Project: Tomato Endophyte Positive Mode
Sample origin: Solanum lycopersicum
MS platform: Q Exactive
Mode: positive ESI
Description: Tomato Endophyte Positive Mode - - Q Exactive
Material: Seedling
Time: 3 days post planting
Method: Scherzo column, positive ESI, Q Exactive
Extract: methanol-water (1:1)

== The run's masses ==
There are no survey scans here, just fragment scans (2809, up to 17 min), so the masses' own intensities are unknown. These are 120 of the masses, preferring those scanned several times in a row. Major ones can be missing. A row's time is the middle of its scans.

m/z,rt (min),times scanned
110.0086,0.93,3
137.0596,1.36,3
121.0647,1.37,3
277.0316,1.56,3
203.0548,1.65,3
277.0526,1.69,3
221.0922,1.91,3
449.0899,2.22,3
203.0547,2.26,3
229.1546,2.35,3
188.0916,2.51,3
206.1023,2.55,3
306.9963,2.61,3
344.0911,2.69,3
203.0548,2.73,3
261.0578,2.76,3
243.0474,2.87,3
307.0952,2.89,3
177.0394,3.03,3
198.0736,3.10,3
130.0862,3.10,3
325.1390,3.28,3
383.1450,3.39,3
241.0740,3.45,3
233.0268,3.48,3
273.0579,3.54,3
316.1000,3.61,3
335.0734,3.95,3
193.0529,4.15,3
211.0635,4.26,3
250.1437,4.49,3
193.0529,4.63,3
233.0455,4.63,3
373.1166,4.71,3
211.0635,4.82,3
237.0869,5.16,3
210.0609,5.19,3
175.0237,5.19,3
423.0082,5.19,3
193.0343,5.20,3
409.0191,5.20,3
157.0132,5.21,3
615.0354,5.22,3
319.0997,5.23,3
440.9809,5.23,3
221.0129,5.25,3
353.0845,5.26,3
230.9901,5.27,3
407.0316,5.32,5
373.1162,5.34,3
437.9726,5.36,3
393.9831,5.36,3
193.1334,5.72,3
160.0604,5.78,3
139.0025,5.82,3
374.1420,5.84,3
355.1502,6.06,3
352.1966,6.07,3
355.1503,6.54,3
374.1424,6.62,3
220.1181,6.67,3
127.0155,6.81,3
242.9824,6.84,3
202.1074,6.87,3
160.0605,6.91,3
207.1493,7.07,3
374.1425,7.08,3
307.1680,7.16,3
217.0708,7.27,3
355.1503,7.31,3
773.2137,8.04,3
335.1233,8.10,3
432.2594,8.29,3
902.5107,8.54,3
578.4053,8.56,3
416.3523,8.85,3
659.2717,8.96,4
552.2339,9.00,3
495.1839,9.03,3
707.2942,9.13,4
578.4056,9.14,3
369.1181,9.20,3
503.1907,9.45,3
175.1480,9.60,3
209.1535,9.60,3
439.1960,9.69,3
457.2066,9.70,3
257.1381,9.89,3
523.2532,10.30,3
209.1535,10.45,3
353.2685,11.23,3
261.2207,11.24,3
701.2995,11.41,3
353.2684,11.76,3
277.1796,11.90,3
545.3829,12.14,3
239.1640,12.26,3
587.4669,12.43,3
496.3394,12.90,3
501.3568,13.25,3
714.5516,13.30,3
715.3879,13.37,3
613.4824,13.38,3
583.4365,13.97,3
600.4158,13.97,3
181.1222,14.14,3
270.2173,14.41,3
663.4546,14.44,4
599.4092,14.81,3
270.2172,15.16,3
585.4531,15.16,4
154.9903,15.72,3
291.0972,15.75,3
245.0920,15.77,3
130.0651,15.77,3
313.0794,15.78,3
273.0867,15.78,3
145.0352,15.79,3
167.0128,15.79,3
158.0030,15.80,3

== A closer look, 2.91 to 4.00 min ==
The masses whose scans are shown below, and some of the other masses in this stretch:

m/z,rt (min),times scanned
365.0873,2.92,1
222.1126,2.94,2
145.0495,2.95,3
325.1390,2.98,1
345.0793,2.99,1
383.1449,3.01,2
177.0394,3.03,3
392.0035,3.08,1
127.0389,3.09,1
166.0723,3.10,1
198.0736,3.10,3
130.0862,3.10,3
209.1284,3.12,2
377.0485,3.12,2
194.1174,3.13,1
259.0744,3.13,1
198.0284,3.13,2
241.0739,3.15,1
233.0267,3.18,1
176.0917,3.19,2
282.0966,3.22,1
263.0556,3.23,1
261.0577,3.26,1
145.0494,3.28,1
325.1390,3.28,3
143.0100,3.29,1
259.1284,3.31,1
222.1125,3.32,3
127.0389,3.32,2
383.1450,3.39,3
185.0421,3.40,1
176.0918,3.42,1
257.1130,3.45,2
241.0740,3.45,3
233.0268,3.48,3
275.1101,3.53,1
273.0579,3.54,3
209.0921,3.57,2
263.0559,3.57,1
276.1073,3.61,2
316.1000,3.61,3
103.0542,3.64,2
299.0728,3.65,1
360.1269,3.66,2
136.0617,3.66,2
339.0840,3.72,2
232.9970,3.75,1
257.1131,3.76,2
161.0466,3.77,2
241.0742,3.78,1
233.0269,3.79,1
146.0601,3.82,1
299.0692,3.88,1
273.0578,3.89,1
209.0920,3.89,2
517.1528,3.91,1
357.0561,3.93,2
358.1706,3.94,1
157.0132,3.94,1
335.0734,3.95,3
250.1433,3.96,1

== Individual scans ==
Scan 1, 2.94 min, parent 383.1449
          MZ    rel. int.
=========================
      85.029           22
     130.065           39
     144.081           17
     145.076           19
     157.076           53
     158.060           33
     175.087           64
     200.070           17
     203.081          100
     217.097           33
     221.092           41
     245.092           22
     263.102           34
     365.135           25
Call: Ion C17H23N2O8+, likely [M+H]+ of C17H22N2O8; structure open.
Annotated peaks: 85.029 C4H5O2+ | 130.065 C9H8N+ | 144.081 C10H10N+ | 145.076 C9H9N2+ | 157.076 C10H9N2+ | 158.060 C10H8NO+ | 175.087 C10H11N2O+ | 200.070 C12H10NO2+ (C5H13NO6 lost) | 203.081 C11H11N2O2+ (C6H12O6 lost) | 217.097 C12H13N2O2+ (C5H10O6 lost) | 221.092 C11H13N2O3+ (C6H10O5 lost) | 245.092 C13H13N2O3+ (C4H10O5 lost) | 263.102 C13H15N2O4+ (C4H8O4 lost) | 365.135 C17H21N2O7+ (H2O lost)

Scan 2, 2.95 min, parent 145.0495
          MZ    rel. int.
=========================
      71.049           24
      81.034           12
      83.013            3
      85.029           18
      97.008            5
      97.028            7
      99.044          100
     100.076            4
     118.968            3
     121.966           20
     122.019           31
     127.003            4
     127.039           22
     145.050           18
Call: Ion formula C6H9O4+; adduct and structure open.
Annotated peaks: 71.049 C4H7O+ (C2H2O3 lost) | 81.034 C5H5O+ (CH2O2 + H2O lost) | 85.029 C4H5O2+ (C2H4O2 lost) | 97.028 C5H5O2+ (CH4O2 lost) | 99.044 C5H7O2+ (CH2O2 lost) | 127.039 C6H7O3+ (H2O lost) | 145.050 precursor

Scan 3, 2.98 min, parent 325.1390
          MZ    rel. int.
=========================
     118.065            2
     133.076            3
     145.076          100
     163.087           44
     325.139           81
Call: Ion C15H21N2O6+, likely [M+H]+ of C15H20N2O6; structure open. Likely class: Organooxygen compounds.
Ranked candidates for C15H20N2O6 [M+H]+: Cc1ccc2nc(COC3OC(CO)C(O)C(O)C3O)[nH]c2c1 (in silico): 14% | none of these: 86%
Annotated peaks: 145.076 C9H9N2+ (C6H12O6 lost) | 163.087 C9H11N2O+ (C6H10O5 lost) | 325.139 precursor

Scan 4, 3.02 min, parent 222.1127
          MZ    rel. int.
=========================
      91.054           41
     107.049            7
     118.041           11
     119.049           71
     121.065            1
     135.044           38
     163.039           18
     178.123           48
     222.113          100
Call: Ion formula C12H16NO3+; adduct and structure open.
Annotated peaks: 91.054 C7H7+ (C5H9NO3 lost) | 107.049 C7H7O+ (C5H9NO2 lost) | 118.041 C8H6O+• | 119.049 C8H7O+ (C4H9NO2 lost) | 135.044 C8H7O2+ (C4H9NO lost) | 163.039 C9H7O3+ (C3H9N lost) | 178.123 C11H16NO+ (CO2 lost) | 222.113 precursor

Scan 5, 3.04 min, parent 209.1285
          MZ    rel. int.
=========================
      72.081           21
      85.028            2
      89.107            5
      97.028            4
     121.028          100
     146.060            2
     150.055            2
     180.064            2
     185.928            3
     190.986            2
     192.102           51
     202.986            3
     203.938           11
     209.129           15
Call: Ion formula C11H17N2O2+; adduct and structure open. Likely class: Benzene and substituted derivatives.
Annotated peaks: 72.081 C4H10N+ (C7H7NO2 lost) | 89.107 C4H13N2+ (C7H4O2 lost) | 121.028 C7H5O2+ (C4H12N2 lost) | 192.102 C11H14NO2+ (NH3 lost) | 209.129 precursor

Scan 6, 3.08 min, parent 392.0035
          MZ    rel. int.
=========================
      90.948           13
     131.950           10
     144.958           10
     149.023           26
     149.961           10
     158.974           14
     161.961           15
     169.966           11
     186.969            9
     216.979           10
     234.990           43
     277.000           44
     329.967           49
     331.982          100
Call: Likely inorganic or metal-containing ion.

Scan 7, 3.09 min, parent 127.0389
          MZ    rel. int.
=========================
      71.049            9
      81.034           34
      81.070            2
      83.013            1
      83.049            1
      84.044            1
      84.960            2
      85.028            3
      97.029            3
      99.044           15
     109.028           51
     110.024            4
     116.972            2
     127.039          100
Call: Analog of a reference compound (Cc1cc(O)c(C)o1); mass difference +13.9793, +O -H2. Ion C6H7O3+, neutral C6H6O3. The scaffold is a hypothesis.
Annotated peaks: 71.049 C4H7O+ (C2O2 lost) | 81.034 C5H5O+ (CH2O2 lost) | 83.013 C4H3O2+ (C2H4O lost) | 85.028 C4H5O2+ (C2H2O lost) | 99.044 C5H7O2+ (CO lost) | 109.028 C6H5O2+ (H2O lost) | 127.039 precursor

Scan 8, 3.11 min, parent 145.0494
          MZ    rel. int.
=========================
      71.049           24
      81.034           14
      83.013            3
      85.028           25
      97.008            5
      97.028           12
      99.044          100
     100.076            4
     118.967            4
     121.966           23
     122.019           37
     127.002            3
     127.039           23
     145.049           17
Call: Ion formula C6H9O4+; adduct and structure open.
Annotated peaks: 71.049 C4H7O+ (C2H2O3 lost) | 81.034 C5H5O+ (CH2O2 + H2O lost) | 85.028 C4H5O2+ (C2H4O2 lost) | 97.028 C5H5O2+ (CH4O2 lost) | 99.044 C5H7O2+ (CH2O2 lost) | 127.039 C6H7O3+ (H2O lost) | 145.049 precursor

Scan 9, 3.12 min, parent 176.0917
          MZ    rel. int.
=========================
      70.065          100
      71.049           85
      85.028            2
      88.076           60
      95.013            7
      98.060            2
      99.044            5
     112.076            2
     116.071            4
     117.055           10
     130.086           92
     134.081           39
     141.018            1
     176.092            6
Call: Ion C7H14NO4+, likely [M+H]+ of C7H13NO4; structure open.
Ranked candidates for C7H13NO4 [M+H]+: 5-acetamido-2-hydroxypentanoic acid, CC(=O)NCCCC(O)C(=O)O: 11% | 2-acetamido-5-hydroxypentanoic acid, CC(=O)NC(CCCO)C(=O)O (in silico): 7% | none of these: 82%
Annotated peaks: 70.065 C4H8N+ (C3H6O4 lost) | 71.049 C4H7O+ (C3H7NO3 lost) | 88.076 C4H10NO+ (C3H4O3 lost) | 95.013 C5H3O2+ | 99.044 C5H7O2+ (C2H7NO2 lost) | 116.071 C5H10NO2+ (C2H4O2 lost) | 117.055 C5H9O3+ (C2H5NO lost) | 130.086 C6H12NO2+ (CH2O2 lost) | 134.081 C5H12NO3+ (C2H2O lost) | 176.092 precursor

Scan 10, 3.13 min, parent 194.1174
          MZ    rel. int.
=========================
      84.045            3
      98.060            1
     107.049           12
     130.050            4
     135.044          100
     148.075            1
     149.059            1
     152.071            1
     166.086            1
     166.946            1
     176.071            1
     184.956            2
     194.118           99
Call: Ion formula C11H16NO2+; adduct and structure open.
Annotated peaks: 107.049 C7H7O+ (C4H9NO lost) | 135.044 C8H7O2+ (C3H9N lost) | 194.118 precursor

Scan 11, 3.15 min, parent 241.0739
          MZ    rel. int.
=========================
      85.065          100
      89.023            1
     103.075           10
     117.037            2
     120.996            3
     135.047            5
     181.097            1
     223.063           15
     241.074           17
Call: Ion C8H17O6S+, likely [M+H]+ of C8H16O6S; structure open.
Annotated peaks: 85.065 C5H9O+ (C3H8O5S lost) | 103.075 C5H11O2+ (C3H6O4S lost) | 135.047 C5H11O2S+ (C3H6O4 lost) | 223.063 C8H15O5S+ (H2O lost) | 241.074 precursor

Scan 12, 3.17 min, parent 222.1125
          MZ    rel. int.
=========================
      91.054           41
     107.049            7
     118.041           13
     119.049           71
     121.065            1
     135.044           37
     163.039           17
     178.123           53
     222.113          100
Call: Ion formula C12H16NO3+; adduct and structure open.
Annotated peaks: 91.054 C7H7+ (C5H9NO3 lost) | 107.049 C7H7O+ (C5H9NO2 lost) | 118.041 C8H6O+• | 119.049 C8H7O+ (C4H9NO2 lost) | 135.044 C8H7O2+ (C4H9NO lost) | 163.039 C9H7O3+ (C3H9N lost) | 178.123 C11H16NO+ (CO2 lost) | 222.113 precursor

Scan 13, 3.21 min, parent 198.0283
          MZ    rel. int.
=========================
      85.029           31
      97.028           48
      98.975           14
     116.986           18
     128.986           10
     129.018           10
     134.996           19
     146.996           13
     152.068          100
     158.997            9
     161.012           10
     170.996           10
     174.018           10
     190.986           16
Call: Small ions: 129.018 C5H5O4+. No formula scored well. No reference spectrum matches.

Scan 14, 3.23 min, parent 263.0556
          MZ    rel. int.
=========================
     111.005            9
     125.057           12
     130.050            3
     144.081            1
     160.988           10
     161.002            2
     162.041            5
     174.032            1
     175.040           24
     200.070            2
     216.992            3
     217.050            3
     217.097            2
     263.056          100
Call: Appears at about the same time as scan 11, and the two masses fit one molecule, C8H16O6S, as [M+H]+ there and [M+Na]+ here. That would make the ion C8H16NaO6S+.
Annotated peaks: 111.005 C3H4NaO3+ (C5H12O3S lost) | 125.057 C5H10NaO2+ (C3H6O4S lost) | 160.988 C3H6NaO4S+ (C5H10O2 lost) | 175.040 C5H12NaO3S+ (C3H4O3 lost) | 217.050 C7H14NaO4S+ (CH2O2 lost) | 263.056 precursor

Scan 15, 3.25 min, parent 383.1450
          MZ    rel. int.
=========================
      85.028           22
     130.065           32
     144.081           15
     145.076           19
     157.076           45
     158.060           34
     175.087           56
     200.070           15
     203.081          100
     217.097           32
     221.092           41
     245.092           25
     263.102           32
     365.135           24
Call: Ion C17H23N2O8+, likely [M+H]+ of C17H22N2O8; structure open.
Annotated peaks: 85.028 C4H5O2+ | 130.065 C9H8N+ | 144.081 C10H10N+ | 145.076 C9H9N2+ | 157.076 C10H9N2+ | 158.060 C10H8NO+ | 175.087 C10H11N2O+ | 200.070 C12H10NO2+ (C5H13NO6 lost) | 203.081 C11H11N2O2+ (C6H12O6 lost) | 217.097 C12H13N2O2+ (C5H10O6 lost) | 221.092 C11H13N2O3+ (C6H10O5 lost) | 245.092 C13H13N2O3+ (C4H10O5 lost) | 263.102 C13H15N2O4+ (C4H8O4 lost) | 365.135 C17H21N2O7+ (H2O lost)

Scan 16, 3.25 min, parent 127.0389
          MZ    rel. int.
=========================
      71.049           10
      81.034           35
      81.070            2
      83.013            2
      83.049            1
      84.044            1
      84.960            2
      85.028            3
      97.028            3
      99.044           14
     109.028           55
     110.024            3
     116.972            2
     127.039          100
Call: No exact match. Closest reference: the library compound, Cc1cc(O)c(C)o1 ([M+H]+ 113.0597), shifted by +13.9793 (+O -H2). Formula C6H6O3, [M+H]+. Probably CH2 oxidized to a carbonyl; the site is not known. The link is tentative.
Annotated peaks: 71.049 C4H7O+ (C2O2 lost) | 81.034 C5H5O+ (CH2O2 lost) | 83.013 C4H3O2+ (C2H4O lost) | 85.028 C4H5O2+ (C2H2O lost) | 99.044 C5H7O2+ (CO lost) | 109.028 C6H5O2+ (H2O lost) | 127.039 precursor

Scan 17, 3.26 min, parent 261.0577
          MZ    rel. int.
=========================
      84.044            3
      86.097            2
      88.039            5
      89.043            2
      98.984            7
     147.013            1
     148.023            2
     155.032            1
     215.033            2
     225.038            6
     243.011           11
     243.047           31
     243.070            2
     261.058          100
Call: Ion C8H14NaO8+, likely [M+Na]+ of C8H14O8; structure open.
Ranked candidates for C8H14O8 [M+Na]+: 3-Deoxy-manno-oct-2-ulosonic acid, O=C(O)C1(O)CC(O)C(O)C(C(O)CO)O1: 45% | 2,3,4,5-tetrahydroxyoctanedioic acid, O=C(O)CCC(O)C(O)C(O)C(O)C(=O)O: 5% | O=C(O)C(=O)CC(O)C(O)C(O)C(O)CO: 5% | 2,4,5,6-tetrahydroxyoctanedioic acid, O=C(O)CC(O)C(O)C(O)CC(O)C(=O)O: 3% | none of these: 42%
Annotated peaks: 155.032 C5H8NaO4+ (C3H6O4 lost) | 243.047 C8H12NaO7+ (H2O lost) | 261.058 precursor

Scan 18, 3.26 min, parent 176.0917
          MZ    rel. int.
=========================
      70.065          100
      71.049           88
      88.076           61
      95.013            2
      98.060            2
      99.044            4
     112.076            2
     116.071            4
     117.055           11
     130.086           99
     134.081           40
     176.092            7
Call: Ion C7H14NO4+, likely [M+H]+ of C7H13NO4; structure open.
Ranked candidates for C7H13NO4 [M+H]+: 5-acetamido-2-hydroxypentanoic acid, CC(=O)NCCCC(O)C(=O)O: 11% | 2-acetamido-5-hydroxypentanoic acid, CC(=O)NC(CCCO)C(=O)O (in silico): 7% | none of these: 82%
Annotated peaks: 70.065 C4H8N+ (C3H6O4 lost) | 71.049 C4H7O+ (C3H7NO3 lost) | 88.076 C4H10NO+ (C3H4O3 lost) | 116.071 C5H10NO2+ (C2H4O2 lost) | 117.055 C5H9O3+ (C2H5NO lost) | 130.086 C6H12NO2+ (CH2O2 lost) | 134.081 C5H12NO3+ (C2H2O lost) | 176.092 precursor

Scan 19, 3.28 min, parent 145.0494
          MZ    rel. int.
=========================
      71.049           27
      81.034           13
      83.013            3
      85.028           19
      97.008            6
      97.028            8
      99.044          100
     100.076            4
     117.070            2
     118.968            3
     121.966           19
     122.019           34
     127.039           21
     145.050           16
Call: Ion formula C6H9O4+; adduct and structure open.
Annotated peaks: 71.049 C4H7O+ (C2H2O3 lost) | 81.034 C5H5O+ (CH2O2 + H2O lost) | 85.028 C4H5O2+ (C2H4O2 lost) | 97.028 C5H5O2+ (CH4O2 lost) | 99.044 C5H7O2+ (CH2O2 lost) | 127.039 C6H7O3+ (H2O lost) | 145.050 precursor

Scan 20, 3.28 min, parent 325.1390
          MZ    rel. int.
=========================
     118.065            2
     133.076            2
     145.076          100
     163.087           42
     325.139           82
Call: Ion C15H21N2O6+, likely [M+H]+ of C15H20N2O6; structure open. Likely class: Organooxygen compounds.
Ranked candidates for C15H20N2O6 [M+H]+: Cc1ccc2nc(COC3OC(CO)C(O)C(O)C3O)[nH]c2c1 (in silico): 14% | none of these: 86%
Annotated peaks: 145.076 C9H9N2+ (C6H12O6 lost) | 163.087 C9H11N2O+ (C6H10O5 lost) | 325.139 precursor

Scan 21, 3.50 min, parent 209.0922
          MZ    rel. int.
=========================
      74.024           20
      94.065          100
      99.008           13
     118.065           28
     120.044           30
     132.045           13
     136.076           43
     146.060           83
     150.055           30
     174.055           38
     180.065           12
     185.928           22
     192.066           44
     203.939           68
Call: Putatively Kynurenine (C10H12N2O3, [M+H]+): Nc1ccccc1C(=O)CC(N)C(=O)O Regioisomers cannot be ruled out by MS2. Compound class: Organic oxygen compounds / Organooxygen compounds.
Annotated peaks: 74.024 C2H4NO2+ (C8H9NO lost) | 94.065 C6H8N+ from *c1ccccc1N | 99.008 C4H3O3+ (C6H10N2 lost) | 118.065 C8H8N+ (C2H5NO3 lost) | 120.044 C7H6NO+ from *C(=O)c1ccccc1N | 132.045 C8H6NO+ (C2H7NO2 lost) | 136.076 C8H10NO+ from *CC(=O)c1ccccc1N | 146.060 C9H8NO+ (CH5NO2 lost) | 150.055 C8H8NO2+ (C2H5NO lost) | 174.055 C10H8NO2+ (H2O + NH3 lost) | 192.066 C10H10NO3+ (NH3 lost)

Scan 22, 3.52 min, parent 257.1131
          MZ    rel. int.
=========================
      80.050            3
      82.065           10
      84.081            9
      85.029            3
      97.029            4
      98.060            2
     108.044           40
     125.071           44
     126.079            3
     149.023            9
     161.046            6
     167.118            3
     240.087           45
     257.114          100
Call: Tentatively 1-(beta-Ribofuranosyl)-1,4-dihydronicotinamide, NC(=O)C1=CN(C2OC(CO)C(O)C2O)C=CC1 (C11H16N2O5, [M+H]+).
Ranked candidates for C11H16N2O5 [M+H]+: 1-(beta-Ribofuranosyl)-1,4-dihydronicotinamide, NC(=O)C1=CN(C2OC(CO)C(O)C2O)C=CC1: 56% | NC(=O)C1=CN(C2(O)COC(CO)C2O)C=CC1: 3% | none of these: 41%
Annotated peaks: 80.050 C5H6N+ (C6H11NO5 lost) | 82.065 C5H8N+ (C6H9NO5 lost) | 84.081 C5H10N+ (C6H7NO5 lost) | 85.029 C4H5O2+ (C7H12N2O3 lost) | 97.029 C5H5O2+ (C6H12N2O3 lost) | 98.060 C5H8NO+ (C6H9NO4 lost) | 108.044 C6H6NO+ (C5H11NO4 lost) | 125.071 C6H9N2O+ (C5H8O4 lost) | 149.023 C8H5O3+ | 161.046 C9H7NO2+• | 167.118 C9H15N2O+ (C2H2O4 lost) | 240.087 C11H14NO5+ (NH3 lost) | 257.114 precursor

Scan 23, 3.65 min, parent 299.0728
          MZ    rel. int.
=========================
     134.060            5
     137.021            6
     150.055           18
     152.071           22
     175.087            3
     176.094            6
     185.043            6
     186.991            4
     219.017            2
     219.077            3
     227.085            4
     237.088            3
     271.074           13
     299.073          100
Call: Ion formula probably C11H16NaO8+. Another ion of the same compound would help confirm this.

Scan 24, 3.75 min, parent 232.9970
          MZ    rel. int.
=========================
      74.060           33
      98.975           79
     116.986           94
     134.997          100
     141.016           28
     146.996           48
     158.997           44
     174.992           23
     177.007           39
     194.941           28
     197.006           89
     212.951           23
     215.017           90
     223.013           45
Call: Neutral losses: C2H2O3 to 158.997, C3H2O3 to 146.996. No formula scored well. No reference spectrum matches.

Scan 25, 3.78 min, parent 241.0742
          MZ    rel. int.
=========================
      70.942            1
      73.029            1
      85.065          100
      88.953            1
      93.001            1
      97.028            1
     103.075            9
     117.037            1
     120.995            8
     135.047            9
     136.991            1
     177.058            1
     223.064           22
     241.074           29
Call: Ion C8H17O6S+, likely [M+H]+ of C8H16O6S; structure open.
Annotated peaks: 85.065 C5H9O+ (C3H8O5S lost) | 103.075 C5H11O2+ (C3H6O4S lost) | 120.995 C3H5O3S+ (C5H12O3 lost) | 135.047 C5H11O2S+ (C3H6O4 lost) | 223.064 C8H15O5S+ (H2O lost) | 241.074 precursor

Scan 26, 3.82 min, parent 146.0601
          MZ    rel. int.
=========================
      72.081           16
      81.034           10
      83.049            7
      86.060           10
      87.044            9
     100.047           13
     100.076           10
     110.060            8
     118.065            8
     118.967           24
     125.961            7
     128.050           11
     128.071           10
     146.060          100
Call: Ion formula probably C9H8NO+. Possibly formed in the source.

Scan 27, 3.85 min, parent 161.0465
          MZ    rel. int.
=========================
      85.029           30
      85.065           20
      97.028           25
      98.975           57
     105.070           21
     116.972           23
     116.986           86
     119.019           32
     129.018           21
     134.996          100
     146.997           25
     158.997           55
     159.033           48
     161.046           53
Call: Small ions: 129.018 C5H5O4+, 97.028 C5H5O2+, 85.065 C5H9O+, 85.029 C4H5O2+. No formula scored well. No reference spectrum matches.

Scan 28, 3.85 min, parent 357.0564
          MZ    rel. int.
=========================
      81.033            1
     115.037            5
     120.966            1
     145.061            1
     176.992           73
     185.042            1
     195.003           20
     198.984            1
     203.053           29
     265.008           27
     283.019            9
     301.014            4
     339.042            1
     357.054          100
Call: Ion C9H19NaO11P+, likely [M+Na]+ of C9H19O11P; structure open.
Ranked candidates for C9H19O11P [M+Na]+: Glycerylphosphoinositol, O=P(O)(OCC(O)CO)OC1C(O)C(O)C(O)C(O)C1O: 40% | O=P(O)(OC(CO)CO)OC1C(O)C(O)C(O)C(O)C1O (in silico): 5% | O=P(O)(OCC(O)CO)OC1OC(CO)C(O)C(O)C1O: 4% | none of these: 51%
Annotated peaks: 115.037 C3H8NaO3+ | 176.992 C3H7NaO5P+ (C6H12O6 lost) | 195.003 C3H9NaO6P+ (C6H10O5 lost) | 203.053 C6H12NaO6+ (C3H7O5P lost) | 265.008 C6H11NaO8P+ (C3H8O3 lost) | 283.019 C6H13NaO9P+ (C3H6O2 lost) | 357.054 precursor

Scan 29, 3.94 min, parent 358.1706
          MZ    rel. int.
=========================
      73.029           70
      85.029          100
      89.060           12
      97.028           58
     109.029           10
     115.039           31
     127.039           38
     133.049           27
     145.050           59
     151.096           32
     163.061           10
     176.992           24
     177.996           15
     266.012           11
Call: Ion C13H28NO10+, likely [M+NH4]+ of C13H24O10; structure open. Likely class: Organooxygen compounds.
Ranked candidates for C13H24O10 [M+NH4]+: Gaultherioside, CCOC1OC(COC2OCC(O)C(O)C2O)C(O)C(O)C1O: 56% | CCOC1OCC(O)C(O)C1OC1OC(CO)C(O)C(O)C1O: 4% | none of these: 40%
Annotated peaks: 73.029 C3H5O2+ | 85.029 C4H5O2+ | 89.060 C4H9O2+ | 97.028 C5H5O2+ | 109.029 C6H5O2+ | 115.039 C5H7O3+ | 127.039 C6H7O3+ | 133.049 C5H9O4+ | 145.050 C6H9O4+ | 151.096 C6H15O4+ | 163.061 C6H11O5+ (C7H17NO5 lost)

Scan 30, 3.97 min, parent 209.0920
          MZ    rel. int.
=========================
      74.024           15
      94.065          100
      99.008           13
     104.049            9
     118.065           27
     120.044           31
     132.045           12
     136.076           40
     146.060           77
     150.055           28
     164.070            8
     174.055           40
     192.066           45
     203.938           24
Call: [M+H]+ of Kynurenine (C10H12N2O3); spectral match. Nc1ccccc1C(=O)CC(N)C(=O)O Stereochemistry is not determined.
Annotated peaks: 74.024 C2H4NO2+ (C8H9NO lost) | 94.065 C6H8N+ from *c1ccccc1N | 99.008 C4H3O3+ (C6H10N2 lost) | 104.049 C7H6N+ (C3H7NO3 lost) | 118.065 C8H8N+ (C2H5NO3 lost) | 120.044 C7H6NO+ from *C(=O)c1ccccc1N | 132.045 C8H6NO+ (C2H7NO2 lost) | 136.076 C8H10NO+ from *CC(=O)c1ccccc1N | 146.060 C9H8NO+ (CH5NO2 lost) | 150.055 C8H8NO2+ (C2H5NO lost) | 164.070 C9H10NO2+ (CH3NO lost) | 174.055 C10H8NO2+ (H2O + NH3 lost) | 192.066 C10H10NO3+ (NH3 lost)

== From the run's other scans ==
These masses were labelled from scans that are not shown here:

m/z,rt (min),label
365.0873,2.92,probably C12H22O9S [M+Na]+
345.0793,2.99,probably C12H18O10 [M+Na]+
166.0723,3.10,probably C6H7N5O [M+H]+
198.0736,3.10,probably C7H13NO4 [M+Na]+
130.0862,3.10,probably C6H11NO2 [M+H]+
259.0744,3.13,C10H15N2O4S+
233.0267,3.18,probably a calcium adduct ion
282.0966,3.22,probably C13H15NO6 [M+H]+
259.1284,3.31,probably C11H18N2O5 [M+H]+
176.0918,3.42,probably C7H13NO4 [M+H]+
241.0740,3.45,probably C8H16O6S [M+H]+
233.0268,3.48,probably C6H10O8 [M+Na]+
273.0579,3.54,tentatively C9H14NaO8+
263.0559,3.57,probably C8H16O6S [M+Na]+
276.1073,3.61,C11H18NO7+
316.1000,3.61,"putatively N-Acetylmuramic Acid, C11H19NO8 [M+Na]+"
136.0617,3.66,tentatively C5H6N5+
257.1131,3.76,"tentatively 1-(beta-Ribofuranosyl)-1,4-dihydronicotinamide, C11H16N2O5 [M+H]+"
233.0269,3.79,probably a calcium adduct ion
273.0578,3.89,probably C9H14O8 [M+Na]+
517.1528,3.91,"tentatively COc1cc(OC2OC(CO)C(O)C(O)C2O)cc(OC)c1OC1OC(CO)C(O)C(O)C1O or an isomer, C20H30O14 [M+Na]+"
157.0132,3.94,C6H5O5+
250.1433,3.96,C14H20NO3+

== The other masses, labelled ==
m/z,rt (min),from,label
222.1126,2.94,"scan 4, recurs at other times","C12H16NO3+ (perhaps background, or a peak's tail)"
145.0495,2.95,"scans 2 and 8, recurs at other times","C6H9O4+ (perhaps background, or a peak's tail)"
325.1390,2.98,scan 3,probably C15H20N2O6 [M+H]+
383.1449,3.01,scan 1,probably C17H22N2O8 [M+H]+
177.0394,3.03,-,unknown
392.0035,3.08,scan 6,probably an inorganic or metal-containing ion
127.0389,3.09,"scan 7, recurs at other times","C6H7O3+ (perhaps background, or a peak's tail)"
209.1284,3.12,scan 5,C11H17N2O2+
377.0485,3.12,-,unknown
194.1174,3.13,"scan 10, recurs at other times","C11H16NO2+ (perhaps background, or a peak's tail)"
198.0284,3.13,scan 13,unknown
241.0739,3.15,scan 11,probably C8H16O6S [M+H]+
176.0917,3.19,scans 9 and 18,probably C7H13NO4 [M+H]+
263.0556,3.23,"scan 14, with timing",probably [M+Na]+ of the molecule that gives 241.0739 (C8H16O6S)
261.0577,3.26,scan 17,probably C8H14O8 [M+Na]+
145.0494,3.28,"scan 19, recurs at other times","C6H9O4+ (perhaps background, or a peak's tail)"
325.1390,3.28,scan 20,probably C15H20N2O6 [M+H]+
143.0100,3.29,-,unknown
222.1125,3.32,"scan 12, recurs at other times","C12H16NO3+ (perhaps background, or a peak's tail)"
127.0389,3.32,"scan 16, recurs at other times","probably C6H6O3 [M+H]+ (perhaps background, or a peak's tail)"
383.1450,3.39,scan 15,probably C17H22N2O8 [M+H]+
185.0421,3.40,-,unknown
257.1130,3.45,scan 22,"tentatively 1-(beta-Ribofuranosyl)-1,4-dihydronicotinamide, C11H16N2O5 [M+H]+"
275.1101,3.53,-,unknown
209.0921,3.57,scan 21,"putatively Kynurenine, C10H12N2O3 [M+H]+"
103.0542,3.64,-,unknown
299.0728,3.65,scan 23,tentatively C11H16NaO8+
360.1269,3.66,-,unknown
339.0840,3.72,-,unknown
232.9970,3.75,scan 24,unknown
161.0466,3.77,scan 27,unknown
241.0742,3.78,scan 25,probably C8H16O6S [M+H]+
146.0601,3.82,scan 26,tentatively C9H8NO+
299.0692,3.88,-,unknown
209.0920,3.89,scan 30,"putatively Kynurenine, C10H12N2O3 [M+H]+"
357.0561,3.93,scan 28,probably C9H19O11P [M+Na]+
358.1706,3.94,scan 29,probably C13H24O10 [M+NH4]+
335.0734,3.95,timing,probably [M+H]+ of the molecule that gives 357.0561 (C9H19O11P)

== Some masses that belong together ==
- At 3.15 min, 2 masses probably come from one molecule, C8H16O6S: 241.0739 [M+H]+ and 263.0556 [M+Na]+.
- At 3.93 min, 2 masses probably come from one molecule, C9H19O11P: 357.0561 [M+Na]+ and 335.0734 [M+H]+.